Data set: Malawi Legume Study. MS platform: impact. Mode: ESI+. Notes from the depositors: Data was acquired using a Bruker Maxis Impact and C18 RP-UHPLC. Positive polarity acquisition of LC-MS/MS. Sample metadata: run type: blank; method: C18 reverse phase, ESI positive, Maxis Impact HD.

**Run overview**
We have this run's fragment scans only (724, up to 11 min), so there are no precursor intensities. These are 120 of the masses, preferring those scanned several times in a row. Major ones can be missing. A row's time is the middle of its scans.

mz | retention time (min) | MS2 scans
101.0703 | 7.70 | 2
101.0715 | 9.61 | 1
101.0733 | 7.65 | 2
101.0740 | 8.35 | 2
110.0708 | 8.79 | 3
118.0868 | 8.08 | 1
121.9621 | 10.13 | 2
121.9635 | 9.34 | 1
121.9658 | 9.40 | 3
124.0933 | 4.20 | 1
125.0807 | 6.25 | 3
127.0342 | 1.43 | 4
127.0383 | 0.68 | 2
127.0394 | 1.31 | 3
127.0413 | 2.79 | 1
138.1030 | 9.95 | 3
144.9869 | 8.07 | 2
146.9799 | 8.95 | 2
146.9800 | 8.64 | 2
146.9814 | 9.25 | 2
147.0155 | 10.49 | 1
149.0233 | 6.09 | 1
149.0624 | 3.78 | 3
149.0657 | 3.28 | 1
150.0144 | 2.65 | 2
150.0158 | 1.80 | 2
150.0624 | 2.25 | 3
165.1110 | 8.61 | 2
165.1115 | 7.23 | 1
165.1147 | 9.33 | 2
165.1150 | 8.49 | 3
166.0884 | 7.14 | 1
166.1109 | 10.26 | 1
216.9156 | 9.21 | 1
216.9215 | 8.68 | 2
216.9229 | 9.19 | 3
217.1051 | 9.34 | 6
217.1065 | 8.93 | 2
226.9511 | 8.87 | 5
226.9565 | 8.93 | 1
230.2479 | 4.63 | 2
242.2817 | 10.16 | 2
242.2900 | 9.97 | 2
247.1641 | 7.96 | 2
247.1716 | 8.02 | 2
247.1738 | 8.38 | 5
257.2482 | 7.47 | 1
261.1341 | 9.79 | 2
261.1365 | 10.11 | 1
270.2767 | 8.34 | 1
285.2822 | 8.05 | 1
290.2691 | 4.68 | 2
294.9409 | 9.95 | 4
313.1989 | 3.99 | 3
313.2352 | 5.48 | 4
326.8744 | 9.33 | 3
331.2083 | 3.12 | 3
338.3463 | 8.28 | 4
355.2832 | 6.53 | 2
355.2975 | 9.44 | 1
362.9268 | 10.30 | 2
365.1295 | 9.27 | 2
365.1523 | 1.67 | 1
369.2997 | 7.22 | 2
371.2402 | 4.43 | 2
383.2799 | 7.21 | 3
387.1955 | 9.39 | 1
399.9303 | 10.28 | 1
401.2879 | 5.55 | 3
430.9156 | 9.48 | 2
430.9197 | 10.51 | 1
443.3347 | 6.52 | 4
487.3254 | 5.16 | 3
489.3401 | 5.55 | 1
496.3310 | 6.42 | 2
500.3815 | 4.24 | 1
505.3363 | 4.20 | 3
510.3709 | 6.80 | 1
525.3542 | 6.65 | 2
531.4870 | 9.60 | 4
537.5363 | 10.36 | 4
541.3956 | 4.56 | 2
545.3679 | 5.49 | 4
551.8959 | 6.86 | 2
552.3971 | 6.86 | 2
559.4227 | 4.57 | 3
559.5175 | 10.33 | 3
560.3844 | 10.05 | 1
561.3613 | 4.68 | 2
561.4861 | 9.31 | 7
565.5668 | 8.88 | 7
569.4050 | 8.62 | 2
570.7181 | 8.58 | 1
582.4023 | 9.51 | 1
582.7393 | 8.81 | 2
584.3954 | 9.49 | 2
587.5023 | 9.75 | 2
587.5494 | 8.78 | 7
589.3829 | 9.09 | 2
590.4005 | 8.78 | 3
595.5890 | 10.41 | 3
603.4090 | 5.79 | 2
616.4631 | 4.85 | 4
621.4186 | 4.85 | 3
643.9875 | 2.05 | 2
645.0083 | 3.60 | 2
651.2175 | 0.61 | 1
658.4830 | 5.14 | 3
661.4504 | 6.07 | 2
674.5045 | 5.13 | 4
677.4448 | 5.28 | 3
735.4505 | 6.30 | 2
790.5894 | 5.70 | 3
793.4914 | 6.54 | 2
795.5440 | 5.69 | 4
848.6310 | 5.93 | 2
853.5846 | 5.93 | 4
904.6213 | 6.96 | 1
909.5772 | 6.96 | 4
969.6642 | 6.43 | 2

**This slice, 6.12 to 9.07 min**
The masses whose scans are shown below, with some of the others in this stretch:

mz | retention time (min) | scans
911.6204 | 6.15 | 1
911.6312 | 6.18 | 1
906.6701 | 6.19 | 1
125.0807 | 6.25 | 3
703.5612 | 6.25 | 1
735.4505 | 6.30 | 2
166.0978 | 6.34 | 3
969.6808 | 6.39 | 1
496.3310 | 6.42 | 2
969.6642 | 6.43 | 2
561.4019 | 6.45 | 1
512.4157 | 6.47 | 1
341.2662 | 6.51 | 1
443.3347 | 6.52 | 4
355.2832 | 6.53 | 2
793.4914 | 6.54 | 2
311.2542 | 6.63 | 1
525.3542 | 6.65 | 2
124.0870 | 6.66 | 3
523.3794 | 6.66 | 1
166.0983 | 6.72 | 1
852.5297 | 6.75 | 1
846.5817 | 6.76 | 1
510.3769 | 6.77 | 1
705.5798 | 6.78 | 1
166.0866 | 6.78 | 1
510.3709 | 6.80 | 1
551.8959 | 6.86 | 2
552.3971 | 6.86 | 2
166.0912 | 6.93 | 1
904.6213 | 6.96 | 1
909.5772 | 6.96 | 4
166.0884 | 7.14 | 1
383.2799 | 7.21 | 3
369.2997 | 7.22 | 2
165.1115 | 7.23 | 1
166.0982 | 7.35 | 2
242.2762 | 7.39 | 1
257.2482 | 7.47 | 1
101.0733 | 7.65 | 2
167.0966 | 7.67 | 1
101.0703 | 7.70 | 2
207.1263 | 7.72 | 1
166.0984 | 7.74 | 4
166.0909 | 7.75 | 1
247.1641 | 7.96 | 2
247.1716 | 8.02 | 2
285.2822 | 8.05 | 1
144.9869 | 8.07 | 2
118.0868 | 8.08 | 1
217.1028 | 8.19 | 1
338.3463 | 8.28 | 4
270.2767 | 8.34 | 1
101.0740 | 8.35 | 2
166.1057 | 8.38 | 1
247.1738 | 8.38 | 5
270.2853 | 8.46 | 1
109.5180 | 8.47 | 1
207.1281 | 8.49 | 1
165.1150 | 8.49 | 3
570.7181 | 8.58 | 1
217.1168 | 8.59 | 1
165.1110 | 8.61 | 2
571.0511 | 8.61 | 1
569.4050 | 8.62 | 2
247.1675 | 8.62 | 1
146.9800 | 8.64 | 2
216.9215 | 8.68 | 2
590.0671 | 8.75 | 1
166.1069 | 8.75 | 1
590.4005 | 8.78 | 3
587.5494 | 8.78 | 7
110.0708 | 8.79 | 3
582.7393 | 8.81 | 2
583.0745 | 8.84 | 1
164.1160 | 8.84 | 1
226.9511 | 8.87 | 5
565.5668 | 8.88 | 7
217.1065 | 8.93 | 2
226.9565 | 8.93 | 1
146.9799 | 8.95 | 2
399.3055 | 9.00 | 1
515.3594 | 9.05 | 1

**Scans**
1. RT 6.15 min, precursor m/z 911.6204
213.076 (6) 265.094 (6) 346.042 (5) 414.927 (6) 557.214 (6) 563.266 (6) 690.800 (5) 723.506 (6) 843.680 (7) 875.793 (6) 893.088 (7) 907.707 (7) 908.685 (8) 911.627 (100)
Tentative composition C45H92NaO16+. This ion alone may not settle the call.

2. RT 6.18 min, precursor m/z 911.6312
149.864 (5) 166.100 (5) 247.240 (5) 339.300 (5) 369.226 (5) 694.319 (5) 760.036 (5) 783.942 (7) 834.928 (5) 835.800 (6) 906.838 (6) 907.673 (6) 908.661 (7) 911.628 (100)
Tentative composition C45H92NaO16+. This ion alone may not settle the call.

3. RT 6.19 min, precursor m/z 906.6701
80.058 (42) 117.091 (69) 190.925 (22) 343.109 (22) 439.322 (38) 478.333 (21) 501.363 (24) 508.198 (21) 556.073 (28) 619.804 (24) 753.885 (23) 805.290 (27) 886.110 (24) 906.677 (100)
The ion is C45H96NO16+. This ion alone may not settle the call. Much of the strong signal is not assigned to this ion.

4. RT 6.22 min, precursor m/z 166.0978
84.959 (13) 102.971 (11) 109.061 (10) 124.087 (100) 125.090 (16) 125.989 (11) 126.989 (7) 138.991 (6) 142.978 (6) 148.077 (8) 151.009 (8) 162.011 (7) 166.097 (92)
Tentative composition C8H12N3O+. This scan alone may not settle the call.
Possible structures for C8H11N3O [M+H]+ (probability):
- 17% N-(4,6-dimethylpyrimidin-2-yl)acetamide, CC(=O)Nc1nc(C)cc(C)n1
- 83% something else
Peaks:
- 124.087 C6H10N3+ loss of C2H2O
- 166.097 C8H12N3O+ (precursor)

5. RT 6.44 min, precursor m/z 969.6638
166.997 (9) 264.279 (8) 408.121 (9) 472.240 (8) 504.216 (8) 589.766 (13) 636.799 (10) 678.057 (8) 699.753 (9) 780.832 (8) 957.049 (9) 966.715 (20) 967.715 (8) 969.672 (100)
Tentative composition C48H98NaO17+. This ion alone may not settle the call.

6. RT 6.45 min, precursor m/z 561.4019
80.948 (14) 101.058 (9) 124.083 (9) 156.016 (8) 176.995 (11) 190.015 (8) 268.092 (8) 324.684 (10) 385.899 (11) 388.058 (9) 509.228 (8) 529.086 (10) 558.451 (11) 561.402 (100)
Tentative composition C29H58N2O6P+. This ion alone may not settle the call.

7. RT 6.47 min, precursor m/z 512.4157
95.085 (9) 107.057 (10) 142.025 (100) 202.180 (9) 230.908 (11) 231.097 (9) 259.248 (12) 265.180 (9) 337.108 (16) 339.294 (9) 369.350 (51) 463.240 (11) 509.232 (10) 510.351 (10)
The ion is C26H58NO8+. This scan alone may not settle the call. Much of the strong signal is not assigned to this ion.

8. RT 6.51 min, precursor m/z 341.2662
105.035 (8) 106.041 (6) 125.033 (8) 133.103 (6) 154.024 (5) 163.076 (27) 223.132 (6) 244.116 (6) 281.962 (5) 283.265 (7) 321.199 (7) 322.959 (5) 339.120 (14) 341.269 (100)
Tentative composition C20H37O4+. This scan alone may not settle the call.

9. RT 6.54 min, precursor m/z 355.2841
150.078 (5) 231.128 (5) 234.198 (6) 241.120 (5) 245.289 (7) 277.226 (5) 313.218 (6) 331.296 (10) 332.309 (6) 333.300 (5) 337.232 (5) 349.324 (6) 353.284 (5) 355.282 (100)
Tentative composition C21H39O4+. This scan alone may not settle the call.

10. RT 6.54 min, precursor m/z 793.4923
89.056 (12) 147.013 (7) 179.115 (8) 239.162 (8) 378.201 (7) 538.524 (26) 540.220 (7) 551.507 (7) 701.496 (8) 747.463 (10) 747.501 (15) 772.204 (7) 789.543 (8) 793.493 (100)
No confident match or formula.

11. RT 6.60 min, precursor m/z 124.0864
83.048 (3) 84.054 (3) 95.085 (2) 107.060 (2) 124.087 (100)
Likely formula C6H9N3 ([M+H]+, ion C6H10N3+).

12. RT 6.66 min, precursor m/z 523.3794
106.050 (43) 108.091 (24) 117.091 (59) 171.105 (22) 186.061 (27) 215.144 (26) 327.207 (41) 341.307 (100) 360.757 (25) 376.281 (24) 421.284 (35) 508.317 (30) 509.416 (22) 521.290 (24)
Fragments with one fitting formula: 106.050 C3H8NO3+.

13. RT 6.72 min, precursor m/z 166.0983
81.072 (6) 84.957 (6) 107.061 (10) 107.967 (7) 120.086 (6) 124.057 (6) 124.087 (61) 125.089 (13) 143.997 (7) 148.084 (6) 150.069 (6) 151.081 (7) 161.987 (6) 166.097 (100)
Likely formula C8H11N3O ([M+H]+, ion C8H12N3O+). This scan alone may not settle the call.
Peaks:
- 107.061 C6H7N2+ loss of C2H5NO
- 124.087 C6H10N3+ loss of C2H2O
- 166.097 C8H12N3O+ (precursor)

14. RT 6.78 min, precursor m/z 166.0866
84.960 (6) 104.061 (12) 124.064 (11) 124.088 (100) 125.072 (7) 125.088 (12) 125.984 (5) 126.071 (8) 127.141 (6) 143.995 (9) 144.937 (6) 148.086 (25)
Fragments with one fitting formula: 125.072 C6H9N2O+. Formula candidates: C9H12NO2+ 0.14.

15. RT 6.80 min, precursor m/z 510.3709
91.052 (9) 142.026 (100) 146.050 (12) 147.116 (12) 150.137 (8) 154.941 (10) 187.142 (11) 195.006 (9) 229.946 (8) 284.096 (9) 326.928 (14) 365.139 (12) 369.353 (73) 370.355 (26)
[M+H]+ of C29H52NO4P; probably CC(C)CCCC(C)C1CCC2C3CC=C4CC(OP(=O)(O)OCCN)CCC4(C)C3CCC12C or a near isomer. Class: Steroids and steroid derivatives.
Possible structures for C29H52NO4P [M+H]+ (probability):
- 43% CC(C)CCCC(C)C1CCC2C3CC=C4CC(OP(=O)(O)OCCN)CCC4(C)C3CCC12C
- 57% something else
Peaks:
- 142.026 C2H9NO4P+
- 147.116 C11H15+
- 369.353 C27H45+ loss of C2H8NO4P

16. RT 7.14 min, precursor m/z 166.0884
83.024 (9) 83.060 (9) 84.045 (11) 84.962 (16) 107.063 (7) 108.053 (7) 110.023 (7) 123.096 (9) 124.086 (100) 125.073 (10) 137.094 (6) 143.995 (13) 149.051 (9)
Fragments with one fitting formula: 84.045 C4H6NO+.

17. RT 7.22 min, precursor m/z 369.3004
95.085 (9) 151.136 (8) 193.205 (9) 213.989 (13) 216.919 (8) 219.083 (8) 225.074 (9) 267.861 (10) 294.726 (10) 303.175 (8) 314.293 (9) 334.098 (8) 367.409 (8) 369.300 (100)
Tentative composition C22H41O4+. This scan alone may not settle the call.

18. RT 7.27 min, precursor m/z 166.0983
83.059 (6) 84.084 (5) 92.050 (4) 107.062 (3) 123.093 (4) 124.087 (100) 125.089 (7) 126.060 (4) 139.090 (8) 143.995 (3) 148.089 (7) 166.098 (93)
Likely formula C8H11N3O ([M+H]+, ion C8H12N3O+). This scan alone may not settle the call.
Peaks:
- 83.059 C4H7N2+ loss of C4H5NO
- 124.087 C6H10N3+ loss of C2H2O
- 166.098 C8H12N3O+ (precursor)

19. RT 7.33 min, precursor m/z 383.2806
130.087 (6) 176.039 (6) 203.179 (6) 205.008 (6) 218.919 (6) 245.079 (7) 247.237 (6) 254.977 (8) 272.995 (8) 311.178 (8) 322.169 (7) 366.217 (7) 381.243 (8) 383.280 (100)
Tentative composition C22H39O5+. This scan alone may not settle the call.

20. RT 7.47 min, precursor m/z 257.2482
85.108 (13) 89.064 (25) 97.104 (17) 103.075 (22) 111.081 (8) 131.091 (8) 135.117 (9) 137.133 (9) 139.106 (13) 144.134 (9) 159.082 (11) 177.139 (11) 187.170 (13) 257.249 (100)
Tentative composition C16H33O2+.

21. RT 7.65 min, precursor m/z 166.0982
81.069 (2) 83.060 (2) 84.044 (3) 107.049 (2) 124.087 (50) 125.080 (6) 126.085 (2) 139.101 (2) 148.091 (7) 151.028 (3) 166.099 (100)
Precursor loses C2H2O to 124.087. Formula candidates: C8H12N3O+ 0.74. The first would be C8H11N3O as [M+H]+. Assuming C8H12N3O+: peaks explained: 124.087 C6H10N3+, 84.044 C4H6NO+, 81.069 C6H9+.

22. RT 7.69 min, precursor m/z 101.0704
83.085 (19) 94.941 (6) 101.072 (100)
Tentative composition C4H9N2O+. This scan alone may not settle the call.

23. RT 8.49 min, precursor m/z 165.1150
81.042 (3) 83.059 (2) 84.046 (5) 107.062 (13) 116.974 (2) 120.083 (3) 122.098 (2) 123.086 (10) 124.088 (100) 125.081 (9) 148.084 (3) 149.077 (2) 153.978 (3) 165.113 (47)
Tentative composition C8H13N4+. This scan alone may not settle the call.
Peaks:
- 124.088 C6H10N3+ loss of C2H3N
- 125.081 C5H9N4+ loss of C3H4
- 165.113 C8H13N4+ (precursor)

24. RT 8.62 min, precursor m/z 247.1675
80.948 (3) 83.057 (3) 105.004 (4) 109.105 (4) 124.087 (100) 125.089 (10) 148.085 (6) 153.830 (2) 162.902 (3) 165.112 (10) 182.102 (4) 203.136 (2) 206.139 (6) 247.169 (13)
Tentative composition C12H19N6+. This scan alone may not settle the call.
Peaks:
- 124.087 C6H10N3+ loss of C6H9N3
- 165.112 C8H13N4+ loss of C4H6N2
- 206.139 C10H16N5+ loss of C2H3N
- 247.169 C12H19N6+ (precursor)

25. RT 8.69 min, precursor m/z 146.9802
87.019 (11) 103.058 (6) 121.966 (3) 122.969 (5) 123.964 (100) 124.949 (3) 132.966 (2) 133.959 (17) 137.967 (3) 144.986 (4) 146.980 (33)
Likely inorganic or metal-containing ion.

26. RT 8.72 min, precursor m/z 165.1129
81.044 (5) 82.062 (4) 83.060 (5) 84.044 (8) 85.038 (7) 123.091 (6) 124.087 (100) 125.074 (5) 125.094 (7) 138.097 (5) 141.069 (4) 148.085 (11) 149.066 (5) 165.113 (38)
Tentative composition C8H13N4+. This scan alone may not settle the call.
Peaks:
- 81.044 C4H5N2+ loss of C4H8N2
- 83.060 C4H7N2+ loss of C4H6N2
- 123.091 C7H11N2+ loss of CH2N2
- 124.087 C6H10N3+ loss of C2H3N
- 165.113 C8H13N4+ (precursor)

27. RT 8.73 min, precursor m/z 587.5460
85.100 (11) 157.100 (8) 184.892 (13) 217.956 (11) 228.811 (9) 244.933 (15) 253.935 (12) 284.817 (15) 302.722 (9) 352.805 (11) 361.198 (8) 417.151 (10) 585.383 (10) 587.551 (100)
Tentative composition C36H72N2NaO2+. This ion alone may not settle the call.

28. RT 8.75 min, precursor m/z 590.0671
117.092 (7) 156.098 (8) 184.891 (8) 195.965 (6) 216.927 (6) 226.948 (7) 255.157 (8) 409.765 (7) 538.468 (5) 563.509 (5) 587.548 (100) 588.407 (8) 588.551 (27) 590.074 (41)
Likely inorganic or metal-containing ion. This scan alone may not settle the call.

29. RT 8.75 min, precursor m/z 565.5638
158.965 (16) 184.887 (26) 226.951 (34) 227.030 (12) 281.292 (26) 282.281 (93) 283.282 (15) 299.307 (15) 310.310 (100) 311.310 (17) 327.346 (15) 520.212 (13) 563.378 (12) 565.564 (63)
Tentative composition C36H73N2O2+. This scan alone may not settle the call.

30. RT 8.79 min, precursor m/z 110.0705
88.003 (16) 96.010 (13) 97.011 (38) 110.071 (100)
Likely formula C5H7N3 ([M+H]+, ion C5H8N3+).

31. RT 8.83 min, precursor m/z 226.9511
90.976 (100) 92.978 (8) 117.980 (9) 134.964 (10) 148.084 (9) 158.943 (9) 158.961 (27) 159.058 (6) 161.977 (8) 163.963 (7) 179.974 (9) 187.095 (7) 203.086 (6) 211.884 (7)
Likely salt cluster ion.

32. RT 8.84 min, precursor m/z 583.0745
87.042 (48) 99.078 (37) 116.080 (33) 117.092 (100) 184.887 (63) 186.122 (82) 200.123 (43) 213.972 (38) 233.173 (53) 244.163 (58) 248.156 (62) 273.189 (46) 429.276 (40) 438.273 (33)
Likely inorganic or metal-containing ion. This scan alone may not settle the call.

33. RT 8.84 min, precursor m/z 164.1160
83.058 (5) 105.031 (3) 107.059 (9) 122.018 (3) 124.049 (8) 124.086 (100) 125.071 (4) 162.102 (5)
Likely formula C9H13N3 ([M+H]+, ion C9H14N3+).
Peaks:
- 124.086 C6H10N3+ loss of C3H4

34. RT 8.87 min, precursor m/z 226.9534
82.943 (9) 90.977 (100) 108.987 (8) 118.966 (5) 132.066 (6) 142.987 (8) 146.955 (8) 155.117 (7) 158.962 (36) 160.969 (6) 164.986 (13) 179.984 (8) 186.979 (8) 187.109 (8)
Likely salt cluster ion.

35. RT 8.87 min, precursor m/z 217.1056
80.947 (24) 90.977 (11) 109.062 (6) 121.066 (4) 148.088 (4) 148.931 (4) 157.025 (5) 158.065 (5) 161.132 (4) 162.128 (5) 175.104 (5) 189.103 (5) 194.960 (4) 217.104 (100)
Likely inorganic or metal-containing ion. This scan alone may not settle the call.

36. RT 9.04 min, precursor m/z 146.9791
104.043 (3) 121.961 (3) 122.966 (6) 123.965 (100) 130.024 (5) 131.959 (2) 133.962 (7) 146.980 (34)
Likely inorganic or metal-containing ion.

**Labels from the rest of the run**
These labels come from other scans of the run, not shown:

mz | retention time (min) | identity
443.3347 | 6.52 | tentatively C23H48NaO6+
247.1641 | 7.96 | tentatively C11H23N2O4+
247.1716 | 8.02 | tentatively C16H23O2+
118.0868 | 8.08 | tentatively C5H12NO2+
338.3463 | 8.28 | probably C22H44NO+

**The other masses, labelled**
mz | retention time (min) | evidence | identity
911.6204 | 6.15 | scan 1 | tentatively C45H92NaO16+
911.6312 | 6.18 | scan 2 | tentatively C45H92NaO16+
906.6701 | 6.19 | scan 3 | probably C45H96NO16+ (the spectrum may be mixed)
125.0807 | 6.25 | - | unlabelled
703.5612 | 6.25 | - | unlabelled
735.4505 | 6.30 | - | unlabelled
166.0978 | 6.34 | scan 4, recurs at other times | tentatively C8H12N3O+ (perhaps background, or a peak's tail)
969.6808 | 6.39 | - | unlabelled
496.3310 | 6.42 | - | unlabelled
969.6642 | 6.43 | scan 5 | tentatively C48H98NaO17+
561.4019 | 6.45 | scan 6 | tentatively C29H58N2O6P+
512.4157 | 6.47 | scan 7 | probably C26H58NO8+ (the spectrum may be mixed)
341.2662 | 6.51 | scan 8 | tentatively C20H37O4+
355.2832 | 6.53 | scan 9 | tentatively C21H39O4+
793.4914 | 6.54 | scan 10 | unlabelled
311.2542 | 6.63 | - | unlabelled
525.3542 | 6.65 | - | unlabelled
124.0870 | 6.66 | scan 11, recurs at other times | probably C6H9N3 [M+H]+ (perhaps background, or a peak's tail)
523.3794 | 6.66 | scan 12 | unlabelled
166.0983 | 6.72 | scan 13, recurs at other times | probably C8H11N3O [M+H]+ (perhaps background, or a peak's tail)
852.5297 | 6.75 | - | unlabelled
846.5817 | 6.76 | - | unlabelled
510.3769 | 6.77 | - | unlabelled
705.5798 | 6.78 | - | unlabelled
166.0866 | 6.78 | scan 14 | unlabelled
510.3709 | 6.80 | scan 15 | likely CC(C)CCCC(C)C1CCC2C3CC=C4CC(OP(=O)(O)OCCN)CCC4(C)C3CCC12C or an isomer, C29H52NO4P [M+H]+
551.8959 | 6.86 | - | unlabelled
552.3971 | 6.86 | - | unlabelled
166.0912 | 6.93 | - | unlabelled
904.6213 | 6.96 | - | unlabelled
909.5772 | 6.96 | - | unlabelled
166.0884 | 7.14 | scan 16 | unlabelled
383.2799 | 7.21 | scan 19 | tentatively C22H39O5+
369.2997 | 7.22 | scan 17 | tentatively C22H41O4+
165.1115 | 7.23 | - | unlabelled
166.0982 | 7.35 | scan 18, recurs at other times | probably C8H11N3O [M+H]+ (perhaps background, or a peak's tail)
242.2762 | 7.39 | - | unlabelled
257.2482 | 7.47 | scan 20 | tentatively C16H33O2+
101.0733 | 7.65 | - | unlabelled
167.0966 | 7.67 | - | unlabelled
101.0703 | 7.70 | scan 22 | tentatively C4H9N2O+
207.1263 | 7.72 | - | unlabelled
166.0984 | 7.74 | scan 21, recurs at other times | unlabelled (perhaps background, or a peak's tail)
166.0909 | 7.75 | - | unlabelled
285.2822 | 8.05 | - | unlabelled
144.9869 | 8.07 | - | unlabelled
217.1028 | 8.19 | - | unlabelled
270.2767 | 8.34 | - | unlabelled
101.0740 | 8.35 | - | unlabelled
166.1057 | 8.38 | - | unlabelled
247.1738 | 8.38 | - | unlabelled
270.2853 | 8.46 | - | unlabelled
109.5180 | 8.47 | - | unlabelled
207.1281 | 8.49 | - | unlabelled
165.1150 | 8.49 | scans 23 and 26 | tentatively C8H13N4+
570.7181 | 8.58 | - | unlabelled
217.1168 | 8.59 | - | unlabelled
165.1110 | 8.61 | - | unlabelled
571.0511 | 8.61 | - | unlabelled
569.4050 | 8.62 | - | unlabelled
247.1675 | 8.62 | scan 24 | tentatively C12H19N6+
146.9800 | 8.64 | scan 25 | probably an inorganic or metal-containing ion
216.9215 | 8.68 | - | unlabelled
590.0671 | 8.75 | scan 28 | probably an inorganic or metal-containing ion
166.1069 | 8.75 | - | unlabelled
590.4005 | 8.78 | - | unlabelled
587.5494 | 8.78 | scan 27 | tentatively C36H72N2NaO2+
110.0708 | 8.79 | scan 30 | probably C5H7N3 [M+H]+
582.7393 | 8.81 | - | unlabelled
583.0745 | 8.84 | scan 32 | probably an inorganic or metal-containing ion
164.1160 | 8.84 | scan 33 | probably C9H13N3 [M+H]+
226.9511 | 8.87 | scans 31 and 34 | probably a salt cluster ion
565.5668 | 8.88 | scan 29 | tentatively C36H73N2O2+
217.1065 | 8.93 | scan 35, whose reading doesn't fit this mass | unlabelled
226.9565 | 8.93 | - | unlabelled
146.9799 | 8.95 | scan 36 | probably an inorganic or metal-containing ion
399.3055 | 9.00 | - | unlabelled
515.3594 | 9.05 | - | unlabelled